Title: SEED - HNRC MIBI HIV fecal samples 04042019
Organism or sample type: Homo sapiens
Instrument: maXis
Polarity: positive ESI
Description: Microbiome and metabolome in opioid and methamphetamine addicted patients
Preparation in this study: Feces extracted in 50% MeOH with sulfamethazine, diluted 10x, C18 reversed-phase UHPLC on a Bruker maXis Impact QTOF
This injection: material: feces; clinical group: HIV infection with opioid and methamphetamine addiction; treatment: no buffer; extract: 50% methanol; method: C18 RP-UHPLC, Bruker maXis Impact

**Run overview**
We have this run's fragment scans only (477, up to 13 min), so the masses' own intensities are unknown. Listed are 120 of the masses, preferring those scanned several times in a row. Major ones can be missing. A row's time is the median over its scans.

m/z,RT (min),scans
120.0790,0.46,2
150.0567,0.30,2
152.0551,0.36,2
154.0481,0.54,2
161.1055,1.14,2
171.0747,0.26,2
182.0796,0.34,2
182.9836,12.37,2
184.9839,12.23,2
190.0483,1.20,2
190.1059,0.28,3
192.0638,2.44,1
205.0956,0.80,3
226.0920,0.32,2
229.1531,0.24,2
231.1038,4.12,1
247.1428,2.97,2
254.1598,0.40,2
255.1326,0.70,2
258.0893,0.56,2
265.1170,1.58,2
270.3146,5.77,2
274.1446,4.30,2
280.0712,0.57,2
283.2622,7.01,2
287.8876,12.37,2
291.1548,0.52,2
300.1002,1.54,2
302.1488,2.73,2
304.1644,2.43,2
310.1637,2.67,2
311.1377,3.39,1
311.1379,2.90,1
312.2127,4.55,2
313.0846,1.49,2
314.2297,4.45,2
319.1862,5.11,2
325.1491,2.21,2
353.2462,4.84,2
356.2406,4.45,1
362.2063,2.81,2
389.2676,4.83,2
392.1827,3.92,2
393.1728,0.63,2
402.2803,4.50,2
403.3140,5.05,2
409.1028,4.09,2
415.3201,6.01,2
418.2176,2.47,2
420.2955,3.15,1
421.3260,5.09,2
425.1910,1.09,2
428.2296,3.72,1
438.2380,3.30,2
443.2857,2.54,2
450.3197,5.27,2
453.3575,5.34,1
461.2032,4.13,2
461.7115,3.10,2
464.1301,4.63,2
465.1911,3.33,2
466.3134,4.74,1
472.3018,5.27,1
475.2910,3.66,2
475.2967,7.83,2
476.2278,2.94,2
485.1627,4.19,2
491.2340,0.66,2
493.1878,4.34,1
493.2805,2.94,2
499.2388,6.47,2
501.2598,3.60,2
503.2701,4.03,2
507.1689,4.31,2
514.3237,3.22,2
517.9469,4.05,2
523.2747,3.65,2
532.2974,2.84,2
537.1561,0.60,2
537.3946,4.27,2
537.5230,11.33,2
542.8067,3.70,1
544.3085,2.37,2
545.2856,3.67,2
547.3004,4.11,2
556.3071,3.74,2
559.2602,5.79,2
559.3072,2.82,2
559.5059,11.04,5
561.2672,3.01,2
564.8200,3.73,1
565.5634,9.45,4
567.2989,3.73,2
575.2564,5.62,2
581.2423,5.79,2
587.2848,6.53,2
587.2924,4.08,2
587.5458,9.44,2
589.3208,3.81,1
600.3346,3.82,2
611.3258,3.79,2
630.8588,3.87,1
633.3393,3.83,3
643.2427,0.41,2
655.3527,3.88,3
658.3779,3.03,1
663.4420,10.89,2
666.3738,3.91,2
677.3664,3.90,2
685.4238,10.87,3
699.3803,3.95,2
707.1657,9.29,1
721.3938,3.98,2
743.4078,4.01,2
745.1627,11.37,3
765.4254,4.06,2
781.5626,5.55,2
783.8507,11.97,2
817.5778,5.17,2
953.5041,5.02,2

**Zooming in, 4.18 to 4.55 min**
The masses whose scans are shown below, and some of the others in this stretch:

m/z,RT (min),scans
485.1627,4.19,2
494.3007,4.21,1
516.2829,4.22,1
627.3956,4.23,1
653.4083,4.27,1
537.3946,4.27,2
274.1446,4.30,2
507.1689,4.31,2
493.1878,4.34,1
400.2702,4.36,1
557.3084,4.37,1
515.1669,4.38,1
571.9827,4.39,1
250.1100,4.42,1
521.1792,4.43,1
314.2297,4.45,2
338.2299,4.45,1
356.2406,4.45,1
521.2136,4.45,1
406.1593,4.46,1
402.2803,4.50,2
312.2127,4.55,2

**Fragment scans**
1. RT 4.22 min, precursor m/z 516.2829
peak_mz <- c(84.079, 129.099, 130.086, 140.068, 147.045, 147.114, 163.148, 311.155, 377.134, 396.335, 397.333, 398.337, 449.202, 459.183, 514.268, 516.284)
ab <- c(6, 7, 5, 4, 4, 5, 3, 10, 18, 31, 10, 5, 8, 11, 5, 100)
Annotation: Fragments with one fitting formula: 163.148 C12H19+, 84.079 C5H10N+. No formula scored well. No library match.

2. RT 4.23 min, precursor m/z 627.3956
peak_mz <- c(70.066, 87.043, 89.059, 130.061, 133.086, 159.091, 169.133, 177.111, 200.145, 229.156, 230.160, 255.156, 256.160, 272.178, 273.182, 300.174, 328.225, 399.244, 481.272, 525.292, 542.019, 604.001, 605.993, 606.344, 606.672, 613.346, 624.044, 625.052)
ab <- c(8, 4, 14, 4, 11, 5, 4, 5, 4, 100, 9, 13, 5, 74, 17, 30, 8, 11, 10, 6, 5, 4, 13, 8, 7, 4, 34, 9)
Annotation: Fragments with one fitting formula: 89.059 C4H9O2+, 70.066 C4H8N+. No formula scored well. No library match.

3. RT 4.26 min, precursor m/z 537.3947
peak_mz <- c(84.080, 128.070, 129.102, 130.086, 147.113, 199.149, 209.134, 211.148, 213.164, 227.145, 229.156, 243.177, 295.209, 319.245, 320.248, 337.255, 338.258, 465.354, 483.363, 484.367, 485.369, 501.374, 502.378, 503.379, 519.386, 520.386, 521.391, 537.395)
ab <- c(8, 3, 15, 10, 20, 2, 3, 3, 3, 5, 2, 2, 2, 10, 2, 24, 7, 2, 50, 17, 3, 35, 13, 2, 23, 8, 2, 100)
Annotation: Losses from the precursor: 2 H2O to 501.374, 3 H2O to 483.363. Fragments with one fitting formula: 84.080 C5H10N+. No formula scored well. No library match.

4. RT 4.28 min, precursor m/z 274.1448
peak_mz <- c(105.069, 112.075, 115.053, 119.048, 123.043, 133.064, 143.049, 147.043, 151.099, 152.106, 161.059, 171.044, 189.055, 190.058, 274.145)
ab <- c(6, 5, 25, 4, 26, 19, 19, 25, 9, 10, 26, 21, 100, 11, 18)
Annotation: The ion is C16H20NO3+. (p = 1.00).
Peak formulas, by exact mass: 105.069 C8H9+; 112.075 C6H10NO+; 115.053 C9H7+; 119.048 C8H7O+; 123.043 C7H7O2+; 133.064 C9H9O+; 143.049 C10H7O+; 147.043 C9H7O2+; 152.106 C9H14NO+; 161.059 C10H9O2+

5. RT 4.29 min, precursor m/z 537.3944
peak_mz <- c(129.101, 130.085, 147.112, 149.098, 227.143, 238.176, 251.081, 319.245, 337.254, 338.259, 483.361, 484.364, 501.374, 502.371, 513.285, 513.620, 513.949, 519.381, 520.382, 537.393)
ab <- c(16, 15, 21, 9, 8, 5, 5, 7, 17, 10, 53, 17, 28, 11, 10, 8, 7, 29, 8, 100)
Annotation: Losses from the precursor: H2O to 519.381, 2 H2O to 501.374, 3 H2O to 483.361. No formula scored well. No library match.

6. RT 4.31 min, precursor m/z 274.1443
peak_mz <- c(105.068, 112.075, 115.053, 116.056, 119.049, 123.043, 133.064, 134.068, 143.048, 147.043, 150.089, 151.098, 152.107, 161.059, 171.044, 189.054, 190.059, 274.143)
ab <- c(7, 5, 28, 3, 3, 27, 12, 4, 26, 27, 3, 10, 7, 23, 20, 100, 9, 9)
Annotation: [M+H]+ of C16H19NO3; best candidate, uncertain: O=C(C=CC=Cc1ccc(O)c(O)c1)N1CCCCC1. (p = 0.65).
Peak formulas, by exact mass: 105.068 C8H9+; 112.075 C6H10NO+; 115.053 C9H7+; 123.043 C7H7O2+; 133.064 C9H9O+; 143.048 C10H7O+; 147.043 C9H7O2+; 161.059 C10H9O2+; 171.044 C11H7O2+; 189.054 C11H9O3+; 274.143 C16H20NO3+ (precursor)
Candidates for C16H19NO3 [M+H]+, with the chance of each: O=C(C=CC=Cc1ccc(O)c(O)c1)N1CCCCC1 65%; O=C(C=CC=Cc1cccc(O)c1O)N1CCCCC1 (in silico) 3%; something else 32%

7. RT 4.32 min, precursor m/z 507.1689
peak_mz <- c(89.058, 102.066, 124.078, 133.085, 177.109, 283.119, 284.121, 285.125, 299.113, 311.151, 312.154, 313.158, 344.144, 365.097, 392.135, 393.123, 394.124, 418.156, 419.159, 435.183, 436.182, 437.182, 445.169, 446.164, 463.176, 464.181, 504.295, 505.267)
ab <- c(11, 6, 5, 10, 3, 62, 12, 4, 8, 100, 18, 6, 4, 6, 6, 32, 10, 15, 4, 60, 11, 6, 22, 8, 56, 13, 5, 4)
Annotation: C21H27N6O7S+; most likely C21H26N6O7S as [M+H]+. No structure assigned. (p = 0.87).
Peak formulas, by exact mass: 89.058 C4H9O2+; 102.066 C3H8N3O+; 133.085 C6H13O3+; 365.097 C14H17N6O4S+; 418.156 C20H24N3O7+; 435.183 C20H27N4O7+; 436.182 C19H26N5O7+; 445.169 C21H25N4O7+; 446.164 C20H24N5O7+; 463.176 C20H27N6O5S+
Candidates for C21H26N6O7S [M+H]+, with the chance of each: CCCc1nn(C)c2c(=O)[nH]c(-c3cc(S(=O)(=O)NCCNC(=O)C(=O)O)ccc3OCC)nc12 (in silico) 15%; CCCc1nc(C)c2c(=O)[nH]c(-c3cc(S(=O)(=O)NCCNC(=O)C(=O)O)ccc3OCC)nn12 4%; something else 81%

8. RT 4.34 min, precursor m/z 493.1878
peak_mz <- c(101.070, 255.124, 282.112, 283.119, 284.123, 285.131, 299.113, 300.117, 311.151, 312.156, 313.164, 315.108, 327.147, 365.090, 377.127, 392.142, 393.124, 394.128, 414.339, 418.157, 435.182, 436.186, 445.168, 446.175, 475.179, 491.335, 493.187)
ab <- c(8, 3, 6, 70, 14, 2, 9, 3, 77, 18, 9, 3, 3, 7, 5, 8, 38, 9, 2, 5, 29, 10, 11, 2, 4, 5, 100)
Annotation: C21H29N6O6S+; most likely C21H28N6O6S as [M+H]+. No structure assigned. (p = 0.96).
Peak formulas, by exact mass: 101.070 C4H9N2O+; 393.124 C19H17N6O4+

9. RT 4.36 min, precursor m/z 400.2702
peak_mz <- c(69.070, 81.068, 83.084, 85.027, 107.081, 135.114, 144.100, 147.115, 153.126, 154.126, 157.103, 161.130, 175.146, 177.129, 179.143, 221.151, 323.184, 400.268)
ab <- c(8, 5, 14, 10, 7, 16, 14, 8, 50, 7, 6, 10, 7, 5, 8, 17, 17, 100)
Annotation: Fragments with one fitting formula: 83.084 C6H11+, 69.070 C5H9+. No formula scored well. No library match.

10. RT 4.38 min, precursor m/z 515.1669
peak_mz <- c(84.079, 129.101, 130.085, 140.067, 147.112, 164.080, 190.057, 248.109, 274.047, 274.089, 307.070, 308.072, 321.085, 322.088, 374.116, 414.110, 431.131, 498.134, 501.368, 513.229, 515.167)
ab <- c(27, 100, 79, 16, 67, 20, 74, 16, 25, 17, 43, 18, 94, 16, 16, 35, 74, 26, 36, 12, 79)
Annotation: Elutes with scan 8, and the two masses fit one molecule, C21H28N6O6S, as [M+H]+ there and [M+Na]+ here. That would make the ion C21H28N6NaO6S+.
Peak formulas, by exact mass: 84.079 C5H10N+; 129.101 C6H13N2O+; 130.085 C6H12NO2+; 164.080 C8H10N3O+; 498.134 C21H25N5NaO6S+; 515.167 C21H28N6NaO6S+ (precursor)

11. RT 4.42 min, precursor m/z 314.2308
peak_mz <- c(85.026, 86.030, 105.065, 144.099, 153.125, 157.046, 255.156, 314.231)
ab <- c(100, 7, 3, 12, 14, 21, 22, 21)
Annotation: Fragments are those of a acylcarnitine. Mass fits CAR 10:1, C17H31NO4, as [M+H]+.
Peak formulas, by exact mass: 85.026 C4H5O2+; 144.099 C7H14NO2+; 153.125 C10H17O+; 157.046 C7H9O4+; 255.156 C14H23O4+; 314.231 C17H32NO4+ (precursor)

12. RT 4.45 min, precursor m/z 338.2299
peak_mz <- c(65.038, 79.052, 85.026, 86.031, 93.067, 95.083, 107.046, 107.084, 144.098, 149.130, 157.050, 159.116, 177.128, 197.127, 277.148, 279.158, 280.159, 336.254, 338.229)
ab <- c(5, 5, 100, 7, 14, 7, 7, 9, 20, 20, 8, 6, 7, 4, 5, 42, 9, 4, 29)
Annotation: The ion is C19H32NO4+. (p = 1.00).
Peak formulas, by exact mass: 65.038 C5H5+; 79.052 C6H7+; 85.026 C4H5O2+; 95.083 C7H11+; 107.046 C7H7O+; 107.084 C8H11+; 149.130 C11H17+; 159.116 C12H15+; 279.158 C16H23O4+; 338.229 C19H32NO4+ (precursor)

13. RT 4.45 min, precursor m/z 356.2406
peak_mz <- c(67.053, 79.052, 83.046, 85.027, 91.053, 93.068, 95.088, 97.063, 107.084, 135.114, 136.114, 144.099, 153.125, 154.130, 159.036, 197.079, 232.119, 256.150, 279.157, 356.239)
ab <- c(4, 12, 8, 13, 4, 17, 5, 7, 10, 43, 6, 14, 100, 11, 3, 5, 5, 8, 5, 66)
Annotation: C19H34NO5+; most likely C19H33NO5 as [M+H]+. No structure assigned. (p = 0.86).
Peak formulas, by exact mass: 79.052 C6H7+; 85.027 C4H5O2+; 93.068 C7H9+; 97.063 C6H9O+; 107.084 C8H11+; 135.114 C10H15+; 144.099 C7H14NO2+; 153.125 C10H17O+; 197.079 C10H13O4+; 256.150 C13H22NO4+; 279.157 C16H23O4+; 356.239 C19H34NO5+ (precursor)

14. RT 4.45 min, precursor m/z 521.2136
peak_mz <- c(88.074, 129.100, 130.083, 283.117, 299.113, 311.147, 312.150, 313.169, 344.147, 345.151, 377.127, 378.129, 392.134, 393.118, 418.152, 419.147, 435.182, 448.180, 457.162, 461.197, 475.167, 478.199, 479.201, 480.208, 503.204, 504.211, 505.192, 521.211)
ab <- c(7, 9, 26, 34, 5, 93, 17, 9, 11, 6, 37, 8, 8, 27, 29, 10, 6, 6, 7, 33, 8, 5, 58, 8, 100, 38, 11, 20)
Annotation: Losses from the precursor: H2O to 503.204, C2H2O to 479.201. Fragments with one fitting formula: 88.074 C4H10NO+. Ranked ion formulas (unconfirmed): C18H37N2O15+ 0.15. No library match.

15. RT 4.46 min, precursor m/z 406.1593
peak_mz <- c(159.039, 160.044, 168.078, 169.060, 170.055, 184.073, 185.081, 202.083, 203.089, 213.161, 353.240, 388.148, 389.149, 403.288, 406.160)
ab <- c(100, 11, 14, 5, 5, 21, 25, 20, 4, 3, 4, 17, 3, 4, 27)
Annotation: Losses from the precursor: H2O to 388.148. Ranked ion formulas (unconfirmed): C19H24N3O7+ 0.69. The first would be C19H23N3O7 as [M+H]+. If C19H24N3O7+: assigned product ions: 388.148 C19H22N3O6+, 202.083 C12H12NO2+, 170.055 C6H8N3O3+, 169.060 C7H9N2O3+, 168.078 C12H10N+, 159.039 C5H7N2O4+. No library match.

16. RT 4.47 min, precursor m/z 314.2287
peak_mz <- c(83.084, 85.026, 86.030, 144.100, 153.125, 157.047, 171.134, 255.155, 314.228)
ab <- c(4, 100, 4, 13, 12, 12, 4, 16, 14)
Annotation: The ion is C17H32NO4+. (p = 1.00).
Peak formulas, by exact mass: 85.026 C4H5O2+; 144.100 C7H14NO2+; 153.125 C10H17O+; 157.047 C7H9O4+; 255.155 C14H23O4+; 314.228 C17H32NO4+ (precursor)

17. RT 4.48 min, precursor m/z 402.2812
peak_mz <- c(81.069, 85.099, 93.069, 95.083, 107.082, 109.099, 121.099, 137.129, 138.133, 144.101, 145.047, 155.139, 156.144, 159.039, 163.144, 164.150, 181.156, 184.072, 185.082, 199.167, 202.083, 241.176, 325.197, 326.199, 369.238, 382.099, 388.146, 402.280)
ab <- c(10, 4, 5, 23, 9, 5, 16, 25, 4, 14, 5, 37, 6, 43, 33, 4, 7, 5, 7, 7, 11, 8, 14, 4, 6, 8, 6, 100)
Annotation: C21H40NO6+; most likely C21H39NO6 as [M+H]+. No structure assigned.

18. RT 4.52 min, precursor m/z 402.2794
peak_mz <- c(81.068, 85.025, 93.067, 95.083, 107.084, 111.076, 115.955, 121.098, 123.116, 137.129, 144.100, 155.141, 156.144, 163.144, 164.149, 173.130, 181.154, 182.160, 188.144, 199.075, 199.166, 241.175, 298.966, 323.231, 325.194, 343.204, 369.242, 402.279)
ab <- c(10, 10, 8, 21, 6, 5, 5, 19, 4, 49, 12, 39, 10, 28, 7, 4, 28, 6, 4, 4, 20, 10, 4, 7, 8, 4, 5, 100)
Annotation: Best ion formula, uncertain: C21H40NO6+. This scan alone may not settle the call. (p = 0.72).
Peak formulas, by exact mass: 81.068 C6H9+; 93.067 C7H9+; 107.084 C8H11+; 123.116 C9H15+; 137.129 C10H17+; 144.100 C7H14NO2+; 155.141 C10H19O+; 173.130 C13H17+; 199.075 C13H11O2+; 199.166 C12H23O2+; 241.175 C14H25O3+; 325.194 C18H29O5+; 343.204 C18H31O6+; 402.279 C21H40NO6+ (precursor)

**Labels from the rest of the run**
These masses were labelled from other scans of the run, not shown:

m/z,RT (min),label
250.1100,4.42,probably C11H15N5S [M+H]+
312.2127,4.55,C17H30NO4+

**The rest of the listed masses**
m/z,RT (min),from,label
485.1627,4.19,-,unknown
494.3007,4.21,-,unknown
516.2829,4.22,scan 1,unknown
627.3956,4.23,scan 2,unknown
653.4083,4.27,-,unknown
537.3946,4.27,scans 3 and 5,unknown
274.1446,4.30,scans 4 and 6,"tentatively O=C(C=CC=Cc1ccc(O)c(O)c1)N1CCCCC1, C16H19NO3 [M+H]+"
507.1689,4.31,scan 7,probably C21H26N6O7S [M+H]+
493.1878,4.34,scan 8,probably C21H28N6O6S [M+H]+
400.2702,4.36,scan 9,unknown
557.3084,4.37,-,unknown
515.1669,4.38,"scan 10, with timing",probably [M+Na]+ of the molecule that gives 493.1878 (C21H28N6O6S)
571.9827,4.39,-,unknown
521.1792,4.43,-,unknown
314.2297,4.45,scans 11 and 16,"CAR 10:1, C17H31NO4 [M+H]+"
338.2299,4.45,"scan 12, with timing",probably [M+H-H2O]+ of the molecule that gives 356.2406 (C19H33NO5)
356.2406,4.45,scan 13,probably C19H33NO5 [M+H]+
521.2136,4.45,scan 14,unknown
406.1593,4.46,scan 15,unknown
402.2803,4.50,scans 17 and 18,probably C21H39NO6 [M+H]+

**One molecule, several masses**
- At 4.34 min, 2 masses probably come from one molecule, C21H28N6O6S: 493.1878 [M+H]+ and 515.1669 [M+Na]+.
- At 4.45 min, 2 masses probably come from one molecule, C19H33NO5: 356.2406 [M+H]+ and 338.2299 [M+H-H2O]+.